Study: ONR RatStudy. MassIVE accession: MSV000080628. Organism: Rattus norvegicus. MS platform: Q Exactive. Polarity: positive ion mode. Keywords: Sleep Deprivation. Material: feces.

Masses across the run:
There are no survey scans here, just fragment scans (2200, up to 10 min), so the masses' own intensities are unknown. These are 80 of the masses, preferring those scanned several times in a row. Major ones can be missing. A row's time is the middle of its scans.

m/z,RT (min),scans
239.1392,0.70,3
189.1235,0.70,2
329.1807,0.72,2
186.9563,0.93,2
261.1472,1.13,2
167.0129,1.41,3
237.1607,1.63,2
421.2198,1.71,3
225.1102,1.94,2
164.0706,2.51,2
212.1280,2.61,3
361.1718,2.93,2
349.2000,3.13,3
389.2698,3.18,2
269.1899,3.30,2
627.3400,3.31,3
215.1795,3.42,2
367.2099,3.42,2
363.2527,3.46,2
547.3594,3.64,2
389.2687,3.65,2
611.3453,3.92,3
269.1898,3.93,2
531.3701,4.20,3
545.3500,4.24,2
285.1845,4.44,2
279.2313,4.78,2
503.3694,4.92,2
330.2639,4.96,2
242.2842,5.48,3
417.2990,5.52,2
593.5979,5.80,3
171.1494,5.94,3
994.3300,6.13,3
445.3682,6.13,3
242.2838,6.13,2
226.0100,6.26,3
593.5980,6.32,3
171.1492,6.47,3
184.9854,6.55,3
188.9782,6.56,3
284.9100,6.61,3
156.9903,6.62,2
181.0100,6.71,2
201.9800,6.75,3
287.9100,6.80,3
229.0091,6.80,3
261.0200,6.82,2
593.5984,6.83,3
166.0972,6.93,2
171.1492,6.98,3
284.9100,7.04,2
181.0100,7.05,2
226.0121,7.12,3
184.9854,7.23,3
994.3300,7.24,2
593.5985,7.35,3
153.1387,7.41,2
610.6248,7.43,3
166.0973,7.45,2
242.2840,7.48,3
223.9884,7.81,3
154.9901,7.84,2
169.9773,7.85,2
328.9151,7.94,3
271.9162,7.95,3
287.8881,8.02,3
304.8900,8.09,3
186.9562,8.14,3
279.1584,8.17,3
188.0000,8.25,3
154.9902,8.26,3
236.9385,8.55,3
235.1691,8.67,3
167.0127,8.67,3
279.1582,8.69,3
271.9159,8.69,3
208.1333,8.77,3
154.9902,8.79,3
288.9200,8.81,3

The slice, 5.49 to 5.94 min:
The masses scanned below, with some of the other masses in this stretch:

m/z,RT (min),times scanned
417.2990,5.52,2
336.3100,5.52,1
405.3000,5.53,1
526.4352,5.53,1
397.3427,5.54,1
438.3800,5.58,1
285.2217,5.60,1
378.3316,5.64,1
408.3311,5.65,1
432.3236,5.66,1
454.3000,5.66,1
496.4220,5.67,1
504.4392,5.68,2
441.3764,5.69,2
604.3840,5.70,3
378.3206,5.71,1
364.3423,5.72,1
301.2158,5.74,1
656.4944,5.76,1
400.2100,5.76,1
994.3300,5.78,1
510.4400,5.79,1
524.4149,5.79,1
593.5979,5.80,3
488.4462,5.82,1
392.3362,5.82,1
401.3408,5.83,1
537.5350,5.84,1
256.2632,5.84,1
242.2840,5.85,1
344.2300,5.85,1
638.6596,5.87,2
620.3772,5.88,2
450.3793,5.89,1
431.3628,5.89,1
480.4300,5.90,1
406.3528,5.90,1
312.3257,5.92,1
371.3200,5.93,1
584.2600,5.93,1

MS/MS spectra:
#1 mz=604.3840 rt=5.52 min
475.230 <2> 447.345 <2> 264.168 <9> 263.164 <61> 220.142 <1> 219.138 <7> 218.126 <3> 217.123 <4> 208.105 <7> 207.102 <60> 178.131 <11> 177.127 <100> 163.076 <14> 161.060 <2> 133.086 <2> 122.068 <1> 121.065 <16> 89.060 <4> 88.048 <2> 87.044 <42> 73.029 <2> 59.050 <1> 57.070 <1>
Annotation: Assigned ions: 263.164 C16H23O3+, 207.102 C12H15O3+, 177.127 C12H17O+. [M+NH4]+ of C34H50O8, probably Cc1cc(CCC(=O)OCCOCCOCCOC(=O)CCc2cc(C)c(O)c(C(C)(C)C)c2)cc(C(C)(C)C)c1O. Confidence 0.85. Likely class: Benzene and substituted derivatives.
Structure candidates for C34H50O8 [M+NH4]+, most likely first:
Cc1cc(CCC(=O)OCCOCCOCCOC(=O)CCc2cc(C)c(O)c(C(C)(C)C)c2)cc(C(C)(C)C)c1O (0.85)
not listed (0.15)

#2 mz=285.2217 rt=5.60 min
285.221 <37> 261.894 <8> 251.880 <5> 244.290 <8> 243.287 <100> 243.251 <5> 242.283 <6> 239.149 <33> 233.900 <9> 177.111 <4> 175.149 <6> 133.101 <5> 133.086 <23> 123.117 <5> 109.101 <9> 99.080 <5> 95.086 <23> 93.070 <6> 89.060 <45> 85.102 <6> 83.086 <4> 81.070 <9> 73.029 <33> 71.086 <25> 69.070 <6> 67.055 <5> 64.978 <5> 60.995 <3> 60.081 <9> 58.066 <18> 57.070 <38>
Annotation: Fragment formulas: 71.086 C5H11+, 57.070 C4H9+. Ion formula probably C20H29O+.

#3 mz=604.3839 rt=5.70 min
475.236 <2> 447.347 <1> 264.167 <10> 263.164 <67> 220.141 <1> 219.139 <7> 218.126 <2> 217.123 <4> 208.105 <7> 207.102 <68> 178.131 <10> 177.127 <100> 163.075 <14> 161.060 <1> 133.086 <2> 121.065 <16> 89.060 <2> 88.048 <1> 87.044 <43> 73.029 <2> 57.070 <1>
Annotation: Fragment formulas: 207.102 C12H15O3+, 177.127 C12H17O+. [M+NH4]+ of C34H50O8, probably Cc1cc(CCC(=O)OCCOCCOCCOC(=O)CCc2cc(C)c(O)c(C(C)(C)C)c2)cc(C(C)(C)C)c1O. Confidence 0.85. Likely class: Benzene and substituted derivatives.
Structure candidates for C34H50O8 [M+NH4]+, most likely first:
Cc1cc(CCC(=O)OCCOCCOCCOC(=O)CCc2cc(C)c(O)c(C(C)(C)C)c2)cc(C(C)(C)C)c1O (0.85)
not listed (0.15)

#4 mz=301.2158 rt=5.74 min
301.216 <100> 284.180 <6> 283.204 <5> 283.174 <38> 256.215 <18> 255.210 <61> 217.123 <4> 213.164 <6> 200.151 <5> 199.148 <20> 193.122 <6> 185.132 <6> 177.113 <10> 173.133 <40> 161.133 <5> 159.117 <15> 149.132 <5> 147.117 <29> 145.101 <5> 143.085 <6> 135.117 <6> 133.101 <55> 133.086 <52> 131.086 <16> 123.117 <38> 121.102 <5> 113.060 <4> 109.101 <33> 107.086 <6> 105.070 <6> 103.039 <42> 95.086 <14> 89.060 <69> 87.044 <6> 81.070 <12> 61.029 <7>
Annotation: Peaks explained: 255.210 C19H27+, 173.133 C13H17+, 133.101 C10H13+, 123.117 C9H15+. Ion formula C20H29O2+; adduct and structure open. Confidence 1.00.

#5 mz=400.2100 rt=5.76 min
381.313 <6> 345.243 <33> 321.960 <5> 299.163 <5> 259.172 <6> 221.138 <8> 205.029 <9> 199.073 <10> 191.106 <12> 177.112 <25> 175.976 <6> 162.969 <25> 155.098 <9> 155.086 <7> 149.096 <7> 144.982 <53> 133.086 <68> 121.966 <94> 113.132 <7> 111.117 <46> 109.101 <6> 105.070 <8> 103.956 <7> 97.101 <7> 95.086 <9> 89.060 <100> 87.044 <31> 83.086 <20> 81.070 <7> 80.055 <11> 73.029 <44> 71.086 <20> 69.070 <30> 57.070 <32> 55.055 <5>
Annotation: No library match. No confident formula. By mass alone: 111.117 C8H15+, 89.060 C4H9O2+, 87.044 C4H7O2+, 73.029 C3H5O2+, 57.070 C4H9+. Possible markers: 89.060 (polyethylene glycol unit).

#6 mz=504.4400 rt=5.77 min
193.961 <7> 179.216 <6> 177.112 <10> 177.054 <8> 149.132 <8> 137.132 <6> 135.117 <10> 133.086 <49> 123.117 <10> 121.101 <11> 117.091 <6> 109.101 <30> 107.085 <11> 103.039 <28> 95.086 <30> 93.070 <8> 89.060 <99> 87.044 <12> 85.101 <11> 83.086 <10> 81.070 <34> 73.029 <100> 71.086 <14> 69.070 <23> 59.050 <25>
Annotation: Likely formula C32H54O3 ([M+NH4]+, ion C32H58NO3+). This scan alone may not settle the call. Confidence 0.75.

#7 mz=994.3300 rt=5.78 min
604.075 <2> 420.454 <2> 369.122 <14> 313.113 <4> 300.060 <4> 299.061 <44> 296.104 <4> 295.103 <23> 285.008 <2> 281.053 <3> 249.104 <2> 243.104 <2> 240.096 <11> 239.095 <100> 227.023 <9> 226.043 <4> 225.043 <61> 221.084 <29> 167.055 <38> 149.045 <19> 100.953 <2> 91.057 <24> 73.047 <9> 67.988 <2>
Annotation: Likely siloxane background ion. Confidence 0.95.

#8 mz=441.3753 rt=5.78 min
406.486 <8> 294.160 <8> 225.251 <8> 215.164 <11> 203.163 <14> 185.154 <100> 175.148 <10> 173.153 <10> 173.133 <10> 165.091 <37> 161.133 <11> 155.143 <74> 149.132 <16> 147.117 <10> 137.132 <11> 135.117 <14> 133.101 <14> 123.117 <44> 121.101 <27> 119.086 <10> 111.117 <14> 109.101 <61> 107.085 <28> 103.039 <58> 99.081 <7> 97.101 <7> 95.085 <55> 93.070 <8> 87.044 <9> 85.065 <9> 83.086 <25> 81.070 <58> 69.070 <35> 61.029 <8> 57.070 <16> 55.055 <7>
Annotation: Ion formula C30H49O2+; adduct and structure open. Confidence 0.95. Likely class: Prenol lipids. This scan alone may not settle the call.
Structure candidates for C30H48O2 [M+H]+, most likely first:
allobetulone, CC1(C)CCC23CCC4(C)C(CCC5C6(C)CCC(=O)C(C)(C)C6CCC54C)C2C1OC3 (0.06)
Betulinaldehyde, C=C(C)C1CCC2(C=O)CCC3(C)C(CCC4C5(C)CCC(O)C(C)(C)C5CCC43C)C12 (0.04)
CC1(C)CCC23CCC4(C)C(CCC5C6(C)C(=O)CCC(C)(C)C6CCC54C)C2C1OC3 (0.03)
C=C(C=O)C1CCC2(C)CCC3(C)C(CCC4C5(C)CCC(O)C(C)(C)C5CCC43C)C12 (0.03)
not listed (0.84)

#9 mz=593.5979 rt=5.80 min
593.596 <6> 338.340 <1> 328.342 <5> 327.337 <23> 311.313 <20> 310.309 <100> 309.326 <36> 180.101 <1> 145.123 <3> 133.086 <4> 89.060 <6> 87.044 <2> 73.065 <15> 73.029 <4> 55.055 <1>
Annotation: Peaks explained: 327.337 C20H43N2O+, 310.309 C20H40NO+, 309.326 C20H41N2+. Likely CCCCCCCCCCCCCCCCCC(=O)NCCNC(=O)CCCCCCCCCCCCCCCCC or a close isomer (C38H76N2O2, [M+H]+). Confidence 0.74. Likely class: Fatty Acyls.

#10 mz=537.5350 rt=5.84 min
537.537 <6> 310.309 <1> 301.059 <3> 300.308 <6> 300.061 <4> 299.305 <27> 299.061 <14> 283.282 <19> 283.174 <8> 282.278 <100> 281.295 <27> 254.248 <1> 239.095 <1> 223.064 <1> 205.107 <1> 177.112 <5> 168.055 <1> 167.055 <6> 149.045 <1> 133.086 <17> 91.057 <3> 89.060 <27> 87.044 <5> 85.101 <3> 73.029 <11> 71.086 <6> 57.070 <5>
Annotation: Fragments: 299.305 C18H39N2O+, 282.278 C18H36NO+, 281.295 C18H37N2+, 73.029 C3H5O2+, 71.086 C5H11+, 57.070 C4H9+. Tentatively N-[2-(hexadecanoylamino)ethyl]hexadecanamide, CCCCCCCCCCCCCCCC(=O)NCCNC(=O)CCCCCCCCCCCCCCC or a related isomer (C34H68N2O2, [M+H]+). Confidence 0.68. Likely class: Fatty Acyls.

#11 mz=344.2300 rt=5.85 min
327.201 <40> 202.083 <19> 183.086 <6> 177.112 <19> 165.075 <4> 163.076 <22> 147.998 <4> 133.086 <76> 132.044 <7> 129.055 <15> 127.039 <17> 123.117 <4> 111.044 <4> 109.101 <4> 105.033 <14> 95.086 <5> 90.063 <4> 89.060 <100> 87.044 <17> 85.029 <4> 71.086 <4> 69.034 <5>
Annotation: heptaethylene glycol, OCCOCCOCCOCCOCCOCCOCCO or a close isomer (C14H30O8, [M+NH4]+). Confidence 0.93. Likely class: Organooxygen compounds.
Structure candidates for C14H30O8 [M+NH4]+, most likely first:
heptaethylene glycol, OCCOCCOCCOCCOCCOCCOCCO (0.45)
not listed (0.55)

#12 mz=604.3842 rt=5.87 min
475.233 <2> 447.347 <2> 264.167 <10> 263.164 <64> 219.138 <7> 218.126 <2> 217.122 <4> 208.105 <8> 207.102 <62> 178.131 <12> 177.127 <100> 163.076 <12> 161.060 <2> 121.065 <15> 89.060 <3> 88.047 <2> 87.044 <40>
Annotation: Assigned ions: 263.164 C16H23O3+, 207.102 C12H15O3+, 177.127 C12H17O+. [M+NH4]+ of C34H50O8, probably Cc1cc(CCC(=O)OCCOCCOCCOC(=O)CCc2cc(C)c(O)c(C(C)(C)C)c2)cc(C(C)(C)C)c1O. Confidence 0.85. Likely class: Benzene and substituted derivatives.
Structure candidates for C34H50O8 [M+NH4]+, most likely first:
Cc1cc(CCC(=O)OCCOCCOCCOC(=O)CCc2cc(C)c(O)c(C(C)(C)C)c2)cc(C(C)(C)C)c1O (0.85)
not listed (0.15)

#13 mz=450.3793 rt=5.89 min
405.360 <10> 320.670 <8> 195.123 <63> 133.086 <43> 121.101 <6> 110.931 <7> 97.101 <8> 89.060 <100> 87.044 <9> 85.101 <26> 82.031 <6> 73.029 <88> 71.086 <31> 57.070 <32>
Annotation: Peaks explained: 195.123 C8H19O5+, 73.029 C3H5O2+. Likely formula C24H48O6 ([M+NH4]+, ion C24H52NO6+). Confidence 0.98. Likely class: Carboxylic acids and derivatives.
Structure candidates for C24H48O6 [M+NH4]+, most likely first:
CCCCCCCCCCCCCCCOCCOCCOCCOCCOC=O (in silico) (0.20)
not listed (0.80)

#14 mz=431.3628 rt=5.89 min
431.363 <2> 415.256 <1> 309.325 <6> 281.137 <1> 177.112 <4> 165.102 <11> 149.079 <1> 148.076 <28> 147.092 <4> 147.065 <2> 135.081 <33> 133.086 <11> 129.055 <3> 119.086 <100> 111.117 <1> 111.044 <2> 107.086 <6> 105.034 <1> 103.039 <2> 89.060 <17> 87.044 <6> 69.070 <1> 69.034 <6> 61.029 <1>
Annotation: Fragment formulas: 148.076 C9H10NO+, 135.081 C9H11O+, 119.086 C9H11+. Likely formula C27H46N2O2 ([M+H]+, ion C27H47N2O2+). Confidence 0.96. Likely class: Benzene and substituted derivatives.
Structure candidates for C27H46N2O2 [M+H]+, most likely first:
CCCCCCCCCCCCCCCCCC(=O)NCCNC(=O)c1ccccc1 (in silico) (0.22)
not listed (0.78)

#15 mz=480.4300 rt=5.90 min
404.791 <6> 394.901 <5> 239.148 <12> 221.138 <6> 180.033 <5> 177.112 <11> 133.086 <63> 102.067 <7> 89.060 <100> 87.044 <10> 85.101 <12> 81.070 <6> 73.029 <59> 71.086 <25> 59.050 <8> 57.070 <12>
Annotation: Peaks explained: 239.148 C10H23O6+, 85.101 C6H13+, 73.029 C3H5O2+, 71.086 C5H11+. Likely formula C26H54O6 ([M+NH4]+, ion C26H58NO6+). Confidence 0.93. Likely class: Organooxygen compounds.
Structure candidates for C26H54O6 [M+NH4]+, most likely first:
2-[2-[2-[2-(2-hexadecoxyethoxy)ethoxy]ethoxy]ethoxy]ethanol, CCCCCCCCCCCCCCCCOCCOCCOCCOCCOCCO (0.48)
not listed (0.52)

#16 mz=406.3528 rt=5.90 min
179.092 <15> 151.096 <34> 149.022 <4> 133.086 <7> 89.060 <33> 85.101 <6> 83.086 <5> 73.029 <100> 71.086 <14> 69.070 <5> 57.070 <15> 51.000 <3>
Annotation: Likely formula C22H44O5 ([M+NH4]+, ion C22H48NO5+). Confidence 0.92.
Structure candidates for C22H44O5 [M+NH4]+, most likely first:
CCCCCCCCCCCCCCCOCCOCCOCCOC=O (in silico) (0.16)
not listed (0.84)

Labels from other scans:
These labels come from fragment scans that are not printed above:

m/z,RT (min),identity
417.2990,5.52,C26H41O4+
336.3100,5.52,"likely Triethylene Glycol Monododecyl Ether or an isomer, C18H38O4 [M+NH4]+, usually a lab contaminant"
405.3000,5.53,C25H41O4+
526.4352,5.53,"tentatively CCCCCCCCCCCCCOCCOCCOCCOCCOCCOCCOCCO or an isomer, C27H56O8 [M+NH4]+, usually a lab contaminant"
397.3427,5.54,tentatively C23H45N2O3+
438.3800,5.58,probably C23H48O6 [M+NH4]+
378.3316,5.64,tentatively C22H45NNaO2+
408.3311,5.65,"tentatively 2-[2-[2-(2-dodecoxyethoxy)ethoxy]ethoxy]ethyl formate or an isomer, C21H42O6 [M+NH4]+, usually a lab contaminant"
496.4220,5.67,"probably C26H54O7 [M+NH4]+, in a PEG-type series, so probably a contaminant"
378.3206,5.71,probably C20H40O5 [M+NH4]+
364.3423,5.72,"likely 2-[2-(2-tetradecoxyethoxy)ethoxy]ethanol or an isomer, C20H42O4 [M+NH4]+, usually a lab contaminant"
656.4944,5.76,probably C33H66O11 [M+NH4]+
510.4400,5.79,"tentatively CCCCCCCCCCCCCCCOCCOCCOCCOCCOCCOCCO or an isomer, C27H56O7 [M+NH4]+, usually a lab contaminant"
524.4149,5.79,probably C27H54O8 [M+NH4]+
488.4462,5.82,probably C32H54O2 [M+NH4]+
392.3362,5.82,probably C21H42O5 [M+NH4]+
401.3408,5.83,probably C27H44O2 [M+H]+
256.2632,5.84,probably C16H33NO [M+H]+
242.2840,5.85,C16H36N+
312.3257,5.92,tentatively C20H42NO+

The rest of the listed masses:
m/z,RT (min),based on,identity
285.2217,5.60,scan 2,tentatively C20H29O+
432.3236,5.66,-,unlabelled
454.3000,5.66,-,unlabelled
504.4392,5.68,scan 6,probably C32H54O3 [M+NH4]+
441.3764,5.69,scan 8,probably C30H49O2+
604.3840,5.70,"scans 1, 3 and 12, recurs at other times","likely Cc1cc(CCC(=O)OCCOCCOCCOC(=O)CCc2cc(C)c(O)c(C(C)(C)C)c2)cc(C(C)(C)C)c1O, C34H50O8 [M+NH4]+, usually a lab contaminant (perhaps background, or a peak's tail)"
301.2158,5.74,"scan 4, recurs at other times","C20H29O2+ (perhaps background, or a peak's tail)"
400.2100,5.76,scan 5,unlabelled
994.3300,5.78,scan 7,probably a siloxane background ion
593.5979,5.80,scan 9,"likely CCCCCCCCCCCCCCCCCC(=O)NCCNC(=O)CCCCCCCCCCCCCCCCC or an isomer, C38H76N2O2 [M+H]+, usually a lab contaminant"
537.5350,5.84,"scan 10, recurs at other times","tentatively N-[2-(hexadecanoylamino)ethyl]hexadecanamide or an isomer, C34H68N2O2 [M+H]+, usually a lab contaminant (perhaps background, or a peak's tail)"
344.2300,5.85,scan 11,"heptaethylene glycol or an isomer, C14H30O8 [M+NH4]+, usually a lab contaminant"
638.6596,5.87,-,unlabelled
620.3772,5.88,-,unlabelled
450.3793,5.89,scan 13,probably C24H48O6 [M+NH4]+
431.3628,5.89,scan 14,probably C27H46N2O2 [M+H]+
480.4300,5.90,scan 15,probably C26H54O6 [M+NH4]+
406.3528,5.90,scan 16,probably C22H44O5 [M+NH4]+
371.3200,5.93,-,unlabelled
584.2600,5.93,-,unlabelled